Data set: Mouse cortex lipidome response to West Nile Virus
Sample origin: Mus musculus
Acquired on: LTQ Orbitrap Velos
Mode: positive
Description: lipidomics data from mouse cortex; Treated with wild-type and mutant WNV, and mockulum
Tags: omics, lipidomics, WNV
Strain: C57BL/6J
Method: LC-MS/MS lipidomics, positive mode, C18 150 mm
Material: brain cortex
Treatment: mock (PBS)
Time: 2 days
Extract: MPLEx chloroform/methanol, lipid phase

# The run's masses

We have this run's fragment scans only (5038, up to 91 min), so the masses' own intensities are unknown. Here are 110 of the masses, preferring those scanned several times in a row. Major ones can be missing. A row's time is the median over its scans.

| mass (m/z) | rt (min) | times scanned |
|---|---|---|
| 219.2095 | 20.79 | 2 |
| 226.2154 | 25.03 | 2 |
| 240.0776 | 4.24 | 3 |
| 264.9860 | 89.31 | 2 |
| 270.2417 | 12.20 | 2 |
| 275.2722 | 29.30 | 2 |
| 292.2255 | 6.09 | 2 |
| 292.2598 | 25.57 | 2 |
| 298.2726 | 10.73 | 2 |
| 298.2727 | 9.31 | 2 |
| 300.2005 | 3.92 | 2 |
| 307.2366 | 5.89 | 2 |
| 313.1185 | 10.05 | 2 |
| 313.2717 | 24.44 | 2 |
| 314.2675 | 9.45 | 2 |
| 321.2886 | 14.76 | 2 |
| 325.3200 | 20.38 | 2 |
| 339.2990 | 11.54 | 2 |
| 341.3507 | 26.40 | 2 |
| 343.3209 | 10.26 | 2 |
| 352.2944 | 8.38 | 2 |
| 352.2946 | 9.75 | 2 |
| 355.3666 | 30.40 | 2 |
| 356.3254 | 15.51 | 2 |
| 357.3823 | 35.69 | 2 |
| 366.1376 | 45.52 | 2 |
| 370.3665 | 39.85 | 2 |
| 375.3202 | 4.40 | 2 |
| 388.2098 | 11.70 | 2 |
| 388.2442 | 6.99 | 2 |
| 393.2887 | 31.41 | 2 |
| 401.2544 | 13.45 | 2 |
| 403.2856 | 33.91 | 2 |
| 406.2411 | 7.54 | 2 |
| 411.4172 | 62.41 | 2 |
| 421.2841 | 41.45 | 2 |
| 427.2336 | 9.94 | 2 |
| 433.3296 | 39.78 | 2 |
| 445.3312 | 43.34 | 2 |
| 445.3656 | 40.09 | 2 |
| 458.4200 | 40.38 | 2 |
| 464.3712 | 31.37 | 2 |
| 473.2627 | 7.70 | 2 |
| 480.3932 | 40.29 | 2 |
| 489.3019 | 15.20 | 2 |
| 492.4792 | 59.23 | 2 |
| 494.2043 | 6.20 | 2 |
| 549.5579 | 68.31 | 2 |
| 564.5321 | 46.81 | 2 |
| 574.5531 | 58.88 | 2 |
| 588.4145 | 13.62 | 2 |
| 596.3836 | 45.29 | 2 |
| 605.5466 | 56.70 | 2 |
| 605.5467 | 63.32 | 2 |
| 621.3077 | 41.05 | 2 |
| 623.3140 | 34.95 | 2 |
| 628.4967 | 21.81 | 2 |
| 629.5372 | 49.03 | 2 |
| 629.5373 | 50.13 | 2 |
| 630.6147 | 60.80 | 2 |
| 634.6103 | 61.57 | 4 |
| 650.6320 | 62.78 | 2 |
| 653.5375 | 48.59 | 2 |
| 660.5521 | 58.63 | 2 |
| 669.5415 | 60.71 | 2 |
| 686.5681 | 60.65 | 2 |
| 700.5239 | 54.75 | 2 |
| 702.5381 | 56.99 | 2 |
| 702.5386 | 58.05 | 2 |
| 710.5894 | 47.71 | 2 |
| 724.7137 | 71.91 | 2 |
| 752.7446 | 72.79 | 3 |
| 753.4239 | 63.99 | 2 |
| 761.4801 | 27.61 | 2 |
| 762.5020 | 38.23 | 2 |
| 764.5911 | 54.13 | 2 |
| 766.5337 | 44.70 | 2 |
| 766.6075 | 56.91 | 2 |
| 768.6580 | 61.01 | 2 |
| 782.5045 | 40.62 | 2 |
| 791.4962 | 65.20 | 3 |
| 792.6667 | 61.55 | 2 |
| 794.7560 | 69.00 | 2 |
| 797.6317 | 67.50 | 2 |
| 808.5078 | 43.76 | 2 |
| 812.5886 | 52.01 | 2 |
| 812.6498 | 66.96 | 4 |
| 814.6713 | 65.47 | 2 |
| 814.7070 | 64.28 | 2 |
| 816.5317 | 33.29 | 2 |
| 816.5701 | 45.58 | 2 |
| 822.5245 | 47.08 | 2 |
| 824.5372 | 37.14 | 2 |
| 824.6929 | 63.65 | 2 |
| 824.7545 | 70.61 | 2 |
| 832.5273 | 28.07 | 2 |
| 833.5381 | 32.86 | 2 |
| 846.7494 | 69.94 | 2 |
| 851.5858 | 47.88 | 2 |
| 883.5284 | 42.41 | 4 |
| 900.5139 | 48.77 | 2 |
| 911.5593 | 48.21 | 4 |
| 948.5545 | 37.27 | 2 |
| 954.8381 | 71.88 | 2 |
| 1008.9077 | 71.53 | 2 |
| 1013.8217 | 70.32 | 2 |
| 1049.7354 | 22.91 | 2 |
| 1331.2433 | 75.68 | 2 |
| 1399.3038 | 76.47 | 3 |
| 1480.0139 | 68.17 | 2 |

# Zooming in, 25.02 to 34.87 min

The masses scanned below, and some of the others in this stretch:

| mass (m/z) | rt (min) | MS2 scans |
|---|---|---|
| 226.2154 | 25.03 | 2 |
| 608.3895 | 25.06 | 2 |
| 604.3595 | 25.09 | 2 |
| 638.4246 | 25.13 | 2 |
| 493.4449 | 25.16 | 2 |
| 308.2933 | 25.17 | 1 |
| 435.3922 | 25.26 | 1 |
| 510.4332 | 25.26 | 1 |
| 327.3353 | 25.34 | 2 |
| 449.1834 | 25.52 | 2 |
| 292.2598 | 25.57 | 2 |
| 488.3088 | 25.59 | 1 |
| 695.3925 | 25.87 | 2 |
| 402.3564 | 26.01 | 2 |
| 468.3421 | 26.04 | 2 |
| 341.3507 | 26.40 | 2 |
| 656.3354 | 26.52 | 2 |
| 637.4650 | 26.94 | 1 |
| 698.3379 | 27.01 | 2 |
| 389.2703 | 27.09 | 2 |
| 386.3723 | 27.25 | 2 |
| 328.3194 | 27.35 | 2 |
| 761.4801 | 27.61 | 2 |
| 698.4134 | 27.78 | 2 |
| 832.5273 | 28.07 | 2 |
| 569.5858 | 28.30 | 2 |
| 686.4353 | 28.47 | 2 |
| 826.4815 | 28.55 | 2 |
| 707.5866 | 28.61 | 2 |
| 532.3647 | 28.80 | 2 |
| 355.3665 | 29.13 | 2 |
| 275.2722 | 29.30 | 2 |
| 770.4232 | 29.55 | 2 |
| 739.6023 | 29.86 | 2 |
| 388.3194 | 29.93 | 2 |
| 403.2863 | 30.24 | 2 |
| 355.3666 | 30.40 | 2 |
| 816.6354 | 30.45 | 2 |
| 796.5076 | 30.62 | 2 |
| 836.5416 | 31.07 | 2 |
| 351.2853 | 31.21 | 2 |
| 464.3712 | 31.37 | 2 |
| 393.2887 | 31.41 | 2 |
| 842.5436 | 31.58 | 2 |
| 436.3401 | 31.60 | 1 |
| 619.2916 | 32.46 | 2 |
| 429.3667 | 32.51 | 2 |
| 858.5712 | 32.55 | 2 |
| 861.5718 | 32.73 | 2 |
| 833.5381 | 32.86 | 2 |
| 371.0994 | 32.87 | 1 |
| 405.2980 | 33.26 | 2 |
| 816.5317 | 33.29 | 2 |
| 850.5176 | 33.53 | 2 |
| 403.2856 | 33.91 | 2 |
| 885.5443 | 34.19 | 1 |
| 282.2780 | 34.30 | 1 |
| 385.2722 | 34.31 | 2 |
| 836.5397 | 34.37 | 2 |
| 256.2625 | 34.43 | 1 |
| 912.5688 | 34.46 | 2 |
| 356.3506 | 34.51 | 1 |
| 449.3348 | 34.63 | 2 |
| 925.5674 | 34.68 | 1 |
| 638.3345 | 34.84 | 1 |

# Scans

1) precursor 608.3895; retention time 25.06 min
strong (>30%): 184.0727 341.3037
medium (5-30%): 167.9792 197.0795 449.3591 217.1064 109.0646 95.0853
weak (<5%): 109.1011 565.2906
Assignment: Assigned ions: 341.3037 C21H41O3+, 217.1064 C10H17O5+, 197.0795 C10H13O4+, 184.0727 C5H15NO4P+, 109.0646 C7H9O+, 95.0853 C7H11+. A weak lead: PS O-24:1, C30H58NO9P, [M+H]+.

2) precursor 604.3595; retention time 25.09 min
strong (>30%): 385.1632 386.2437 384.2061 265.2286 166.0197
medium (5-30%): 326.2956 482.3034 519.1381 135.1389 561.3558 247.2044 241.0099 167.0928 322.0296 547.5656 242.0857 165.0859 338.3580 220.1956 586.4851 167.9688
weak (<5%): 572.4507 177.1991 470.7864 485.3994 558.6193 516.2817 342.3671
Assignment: Tentatively Cn1c(=O)n(Cc2cc(C(C)(C)C)c(O)c(C(C)(C)C)c2)c(=O)n(Cc2cc(C(C)(C)C)c(O)c(C(C)(C)C)c2)c1=O (C34H49N3O5, [M+Na]+). What was isolated is the M+2 isotope of that ion.

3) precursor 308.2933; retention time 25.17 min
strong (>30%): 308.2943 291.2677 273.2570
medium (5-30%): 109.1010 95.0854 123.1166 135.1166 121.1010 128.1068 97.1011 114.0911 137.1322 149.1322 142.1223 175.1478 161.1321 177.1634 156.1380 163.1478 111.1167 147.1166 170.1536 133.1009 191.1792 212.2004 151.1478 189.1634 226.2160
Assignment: Fragments: 291.2677 C20H35O+, 273.2570 C20H33+. Probably FA 20:2 amide, C20H37NO, as [M+H]+.

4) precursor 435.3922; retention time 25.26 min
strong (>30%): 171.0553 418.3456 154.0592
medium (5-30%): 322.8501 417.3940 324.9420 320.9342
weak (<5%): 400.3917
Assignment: The ion is C27H51N2O2+. A better scan would help confirm this. Some main peaks are unassigned, so the spectrum may be mixed.

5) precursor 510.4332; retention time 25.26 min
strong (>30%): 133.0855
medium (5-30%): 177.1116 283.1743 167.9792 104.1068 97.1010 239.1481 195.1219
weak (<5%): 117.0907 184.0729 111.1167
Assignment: Fragment formulas: 283.1743 C12H27O7+, 239.1481 C10H23O6+, 195.1219 C8H19O5+, 97.1010 C7H13+. Likely formula C27H56O7 ([M+NH4]+, ion C27H60NO7+). Likely class: Organooxygen compounds.
Candidates for C27H56O7 [M+NH4]+, with the chance of each: CCCCCCCCCCCCCCCOCCOCCOCCOCCOCCOCCO: 0.45; something else: 0.55

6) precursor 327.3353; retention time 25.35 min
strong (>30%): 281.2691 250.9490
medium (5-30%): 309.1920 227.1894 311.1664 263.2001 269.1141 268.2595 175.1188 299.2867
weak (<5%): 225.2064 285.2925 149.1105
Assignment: The ion is C20H43N2O+. A better scan would help confirm this.

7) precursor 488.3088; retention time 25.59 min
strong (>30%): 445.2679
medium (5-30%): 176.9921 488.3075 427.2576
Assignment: Assigned product ions: 445.2679 C21H43NaO6P+, 427.2576 C21H41NaO5P+, 176.9921 C3H7NaO5P+. Probably LPE O-18:1, C23H48NO6P, as [M+Na]+.

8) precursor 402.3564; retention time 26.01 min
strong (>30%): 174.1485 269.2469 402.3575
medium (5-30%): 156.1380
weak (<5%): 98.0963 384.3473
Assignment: Assigned ions: 269.2469 C17H33O2+, 174.1485 C9H20NO2+, 156.1380 C9H18NO+, 98.0963 C6H12N+. Likely formula C23H47NO4 ([M+H]+, ion C23H48NO4+).

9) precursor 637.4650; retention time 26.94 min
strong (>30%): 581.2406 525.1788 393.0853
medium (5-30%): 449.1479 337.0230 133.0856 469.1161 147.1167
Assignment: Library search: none. No formula scored well. By mass alone: 147.1167 C11H15+, 133.0856 C6H13O3+.

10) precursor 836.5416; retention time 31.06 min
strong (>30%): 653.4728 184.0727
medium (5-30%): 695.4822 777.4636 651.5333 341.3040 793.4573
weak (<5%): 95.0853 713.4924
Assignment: Fragment formulas: 653.4728 C34H70O9P+, 184.0727 C5H15NO4P+. [M+H]+ of PS 40:6, C46H78NO10P.

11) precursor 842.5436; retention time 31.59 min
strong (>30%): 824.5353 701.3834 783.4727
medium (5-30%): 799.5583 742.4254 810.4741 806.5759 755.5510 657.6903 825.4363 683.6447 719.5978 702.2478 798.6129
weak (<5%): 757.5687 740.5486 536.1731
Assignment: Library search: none. No formula scored well. Losses from the precursor: H2O to 824.5353, C3H9N to 783.4727.

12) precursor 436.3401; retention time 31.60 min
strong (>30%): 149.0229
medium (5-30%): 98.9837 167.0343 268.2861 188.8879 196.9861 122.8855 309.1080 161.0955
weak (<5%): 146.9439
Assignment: Assigned product ions: 167.0343 C8H7O4+, 161.0955 C11H13O+, 149.0229 C8H5O3+. The ion is C26H46NO4+. Likely class: Benzene and substituted derivatives.
Candidates for C26H42O4 [M+NH4]+, with the chance of each: Dinonyl phthalate, CCCCCCCCCOC(=O)c1ccccc1C(=O)OCCCCCCCCC: 0.16; 2-octadecoxycarbonylbenzoic acid, CCCCCCCCCCCCCCCCCCOC(=O)c1ccccc1C(=O)O: 0.08; bis(2-ethylheptyl) benzene-1,2-dicarboxylate, CCCCCC(CC)COC(=O)c1ccccc1C(=O)OCC(CC)CCCCC: 0.05; Octyl decyl phthalate, CCCCCCCCCCOC(=O)c1ccccc1C(=O)OCCCCCCCC: 0.05; 2-(2-methylheptadecan-4-yloxycarbonyl)benzoic acid, CCCCCCCCCCCCCC(CC(C)C)OC(=O)c1ccccc1C(=O)O: 0.04; something else: 0.62

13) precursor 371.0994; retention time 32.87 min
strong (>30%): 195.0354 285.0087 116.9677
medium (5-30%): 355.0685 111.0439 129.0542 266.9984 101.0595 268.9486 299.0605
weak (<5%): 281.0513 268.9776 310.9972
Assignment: Reads as siloxane background ion. A better scan would help confirm this.

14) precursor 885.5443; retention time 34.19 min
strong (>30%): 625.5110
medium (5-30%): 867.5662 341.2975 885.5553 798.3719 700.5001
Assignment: Likely formula C47H81O13P ([M+H]+, ion C47H82O13P+). Likely class: Glycerophospholipids.

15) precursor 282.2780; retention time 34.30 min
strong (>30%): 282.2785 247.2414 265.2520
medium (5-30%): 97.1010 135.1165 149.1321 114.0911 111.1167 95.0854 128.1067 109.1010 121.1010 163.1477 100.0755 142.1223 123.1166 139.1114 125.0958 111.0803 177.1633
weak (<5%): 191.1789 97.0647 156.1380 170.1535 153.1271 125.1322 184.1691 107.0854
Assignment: Peaks explained: 265.2520 C18H33O+, 247.2414 C18H31+. A weak lead: FA 18:1 amide, C18H35NO, [M+H]+.

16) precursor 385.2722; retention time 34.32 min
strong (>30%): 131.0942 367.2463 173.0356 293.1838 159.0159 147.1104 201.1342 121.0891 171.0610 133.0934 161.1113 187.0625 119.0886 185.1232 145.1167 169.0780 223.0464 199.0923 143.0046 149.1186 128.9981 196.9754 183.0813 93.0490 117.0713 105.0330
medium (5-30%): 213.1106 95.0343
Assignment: The ion is C25H37O3+. A better scan would help confirm this. Some main peaks are unassigned, so the spectrum may be mixed.

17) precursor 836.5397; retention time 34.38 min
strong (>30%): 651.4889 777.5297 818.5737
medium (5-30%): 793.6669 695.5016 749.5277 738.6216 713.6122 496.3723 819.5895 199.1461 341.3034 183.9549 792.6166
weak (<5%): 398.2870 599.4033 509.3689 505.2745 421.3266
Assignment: Probably PS 40:6, C46H78NO10P, as [M+H]+. A better scan would help confirm this.

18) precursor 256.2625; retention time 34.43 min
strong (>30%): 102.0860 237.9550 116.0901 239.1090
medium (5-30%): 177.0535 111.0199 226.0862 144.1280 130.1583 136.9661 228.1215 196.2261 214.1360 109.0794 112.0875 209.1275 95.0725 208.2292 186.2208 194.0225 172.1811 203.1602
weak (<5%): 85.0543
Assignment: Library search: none. No formula scored well. By mass alone: 130.1583 C8H20N+.

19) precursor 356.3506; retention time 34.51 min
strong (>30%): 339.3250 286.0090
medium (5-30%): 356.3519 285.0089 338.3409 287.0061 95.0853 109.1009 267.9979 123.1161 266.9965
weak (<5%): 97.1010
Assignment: The ion is C22H46NO2+. A better scan would help confirm this.
Candidates for C22H42O2 [M+NH4]+, with the chance of each: 2,4-dimethyl-2-eicosenoic acid, CCCCCCCCCCCCCCCCC(C)C=C(C)C(=O)O: 0.06; something else: 0.94

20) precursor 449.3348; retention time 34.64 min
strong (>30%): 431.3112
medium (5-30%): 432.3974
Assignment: Best ion formula, uncertain: C26H45N2O4+. A better scan would help confirm this. Some main peaks are unassigned, so the spectrum may be mixed.

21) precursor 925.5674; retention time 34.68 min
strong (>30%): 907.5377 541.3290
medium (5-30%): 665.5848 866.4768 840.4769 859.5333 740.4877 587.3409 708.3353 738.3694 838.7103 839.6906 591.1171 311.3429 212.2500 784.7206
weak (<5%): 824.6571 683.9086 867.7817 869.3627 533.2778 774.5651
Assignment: Best ion formula, uncertain: C52H82N2O10P+. Another ion of the same compound would help confirm this.

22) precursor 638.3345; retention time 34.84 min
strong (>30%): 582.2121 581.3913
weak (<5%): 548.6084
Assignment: Best ion formula, uncertain: C33H54NO7P2+. Another ion of the same compound would help confirm this. Some main peaks are unassigned, so the spectrum may be mixed.

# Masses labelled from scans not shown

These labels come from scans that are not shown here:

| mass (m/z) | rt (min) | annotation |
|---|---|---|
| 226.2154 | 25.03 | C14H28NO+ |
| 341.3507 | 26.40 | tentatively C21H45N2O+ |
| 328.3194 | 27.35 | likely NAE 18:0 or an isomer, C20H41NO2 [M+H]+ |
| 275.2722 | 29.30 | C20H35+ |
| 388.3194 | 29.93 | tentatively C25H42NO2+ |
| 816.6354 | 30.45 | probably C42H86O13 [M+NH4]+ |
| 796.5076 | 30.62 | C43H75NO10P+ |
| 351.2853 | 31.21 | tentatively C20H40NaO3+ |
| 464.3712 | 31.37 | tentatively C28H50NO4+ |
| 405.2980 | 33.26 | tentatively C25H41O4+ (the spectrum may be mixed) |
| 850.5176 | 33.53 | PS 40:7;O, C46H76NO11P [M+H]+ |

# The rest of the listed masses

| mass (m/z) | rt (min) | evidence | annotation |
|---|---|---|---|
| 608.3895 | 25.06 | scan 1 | tentatively PS O-24:1, C30H58NO9P [M+H]+ |
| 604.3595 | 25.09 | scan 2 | perhaps an isotope peak of C34H49N3NaO5+ |
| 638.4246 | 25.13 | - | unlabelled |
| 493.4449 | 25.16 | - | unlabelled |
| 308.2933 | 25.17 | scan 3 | likely FA 20:2 amide, C20H37NO [M+H]+ |
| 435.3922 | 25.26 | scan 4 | probably C27H51N2O2+ (the spectrum may be mixed) |
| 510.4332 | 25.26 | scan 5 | probably C27H56O7 [M+NH4]+ |
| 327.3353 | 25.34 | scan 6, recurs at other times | probably C20H43N2O+ (perhaps background, or a peak's tail) |
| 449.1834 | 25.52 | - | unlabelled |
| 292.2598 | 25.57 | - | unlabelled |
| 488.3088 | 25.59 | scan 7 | likely LPE O-18:1, C23H48NO6P [M+Na]+ |
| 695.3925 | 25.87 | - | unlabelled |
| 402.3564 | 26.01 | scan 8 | probably C23H47NO4 [M+H]+ |
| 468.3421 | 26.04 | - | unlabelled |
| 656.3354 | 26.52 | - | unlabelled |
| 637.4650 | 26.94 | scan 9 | unlabelled |
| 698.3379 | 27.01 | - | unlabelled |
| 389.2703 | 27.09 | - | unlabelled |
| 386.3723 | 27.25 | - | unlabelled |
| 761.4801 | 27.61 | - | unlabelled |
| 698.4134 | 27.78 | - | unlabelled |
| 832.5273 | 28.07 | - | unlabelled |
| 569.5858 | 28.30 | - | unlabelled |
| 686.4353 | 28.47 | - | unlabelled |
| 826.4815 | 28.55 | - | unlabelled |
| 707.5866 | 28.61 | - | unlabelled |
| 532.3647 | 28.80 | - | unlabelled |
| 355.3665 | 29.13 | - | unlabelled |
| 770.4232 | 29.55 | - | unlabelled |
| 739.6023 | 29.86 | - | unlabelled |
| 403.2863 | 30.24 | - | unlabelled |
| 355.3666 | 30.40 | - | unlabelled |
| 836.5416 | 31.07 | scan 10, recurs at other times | PS 40:6, C46H78NO10P [M+H]+ (perhaps background, or a peak's tail) |
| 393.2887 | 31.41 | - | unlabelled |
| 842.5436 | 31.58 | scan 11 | unlabelled |
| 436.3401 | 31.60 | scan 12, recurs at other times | C26H46NO4+ (perhaps background, or a peak's tail) |
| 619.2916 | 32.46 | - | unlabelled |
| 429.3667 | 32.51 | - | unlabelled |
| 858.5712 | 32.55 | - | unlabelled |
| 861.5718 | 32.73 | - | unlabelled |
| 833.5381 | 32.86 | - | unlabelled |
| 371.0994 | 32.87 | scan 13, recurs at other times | probably a siloxane background ion (perhaps background, or a peak's tail) |
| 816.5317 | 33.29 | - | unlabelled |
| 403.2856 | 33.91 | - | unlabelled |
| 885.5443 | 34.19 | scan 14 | probably C47H81O13P [M+H]+ |
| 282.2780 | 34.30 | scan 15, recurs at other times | tentatively FA 18:1 amide, C18H35NO [M+H]+, usually a lab contaminant (perhaps background, or a peak's tail) |
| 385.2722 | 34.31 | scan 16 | probably C25H37O3+ (the spectrum may be mixed) |
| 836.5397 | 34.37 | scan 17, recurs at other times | likely PS 40:6, C46H78NO10P [M+H]+ (perhaps background, or a peak's tail) |
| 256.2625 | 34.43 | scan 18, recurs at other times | unlabelled (perhaps background, or a peak's tail) |
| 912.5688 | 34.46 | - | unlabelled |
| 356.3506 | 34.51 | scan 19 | probably C22H46NO2+ |
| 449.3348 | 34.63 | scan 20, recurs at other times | tentatively C26H45N2O4+ (the spectrum may be mixed) (perhaps background, or a peak's tail) |
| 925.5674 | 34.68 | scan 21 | tentatively C52H82N2O10P+ |
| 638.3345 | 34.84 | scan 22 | tentatively C33H54NO7P2+ (the spectrum may be mixed) |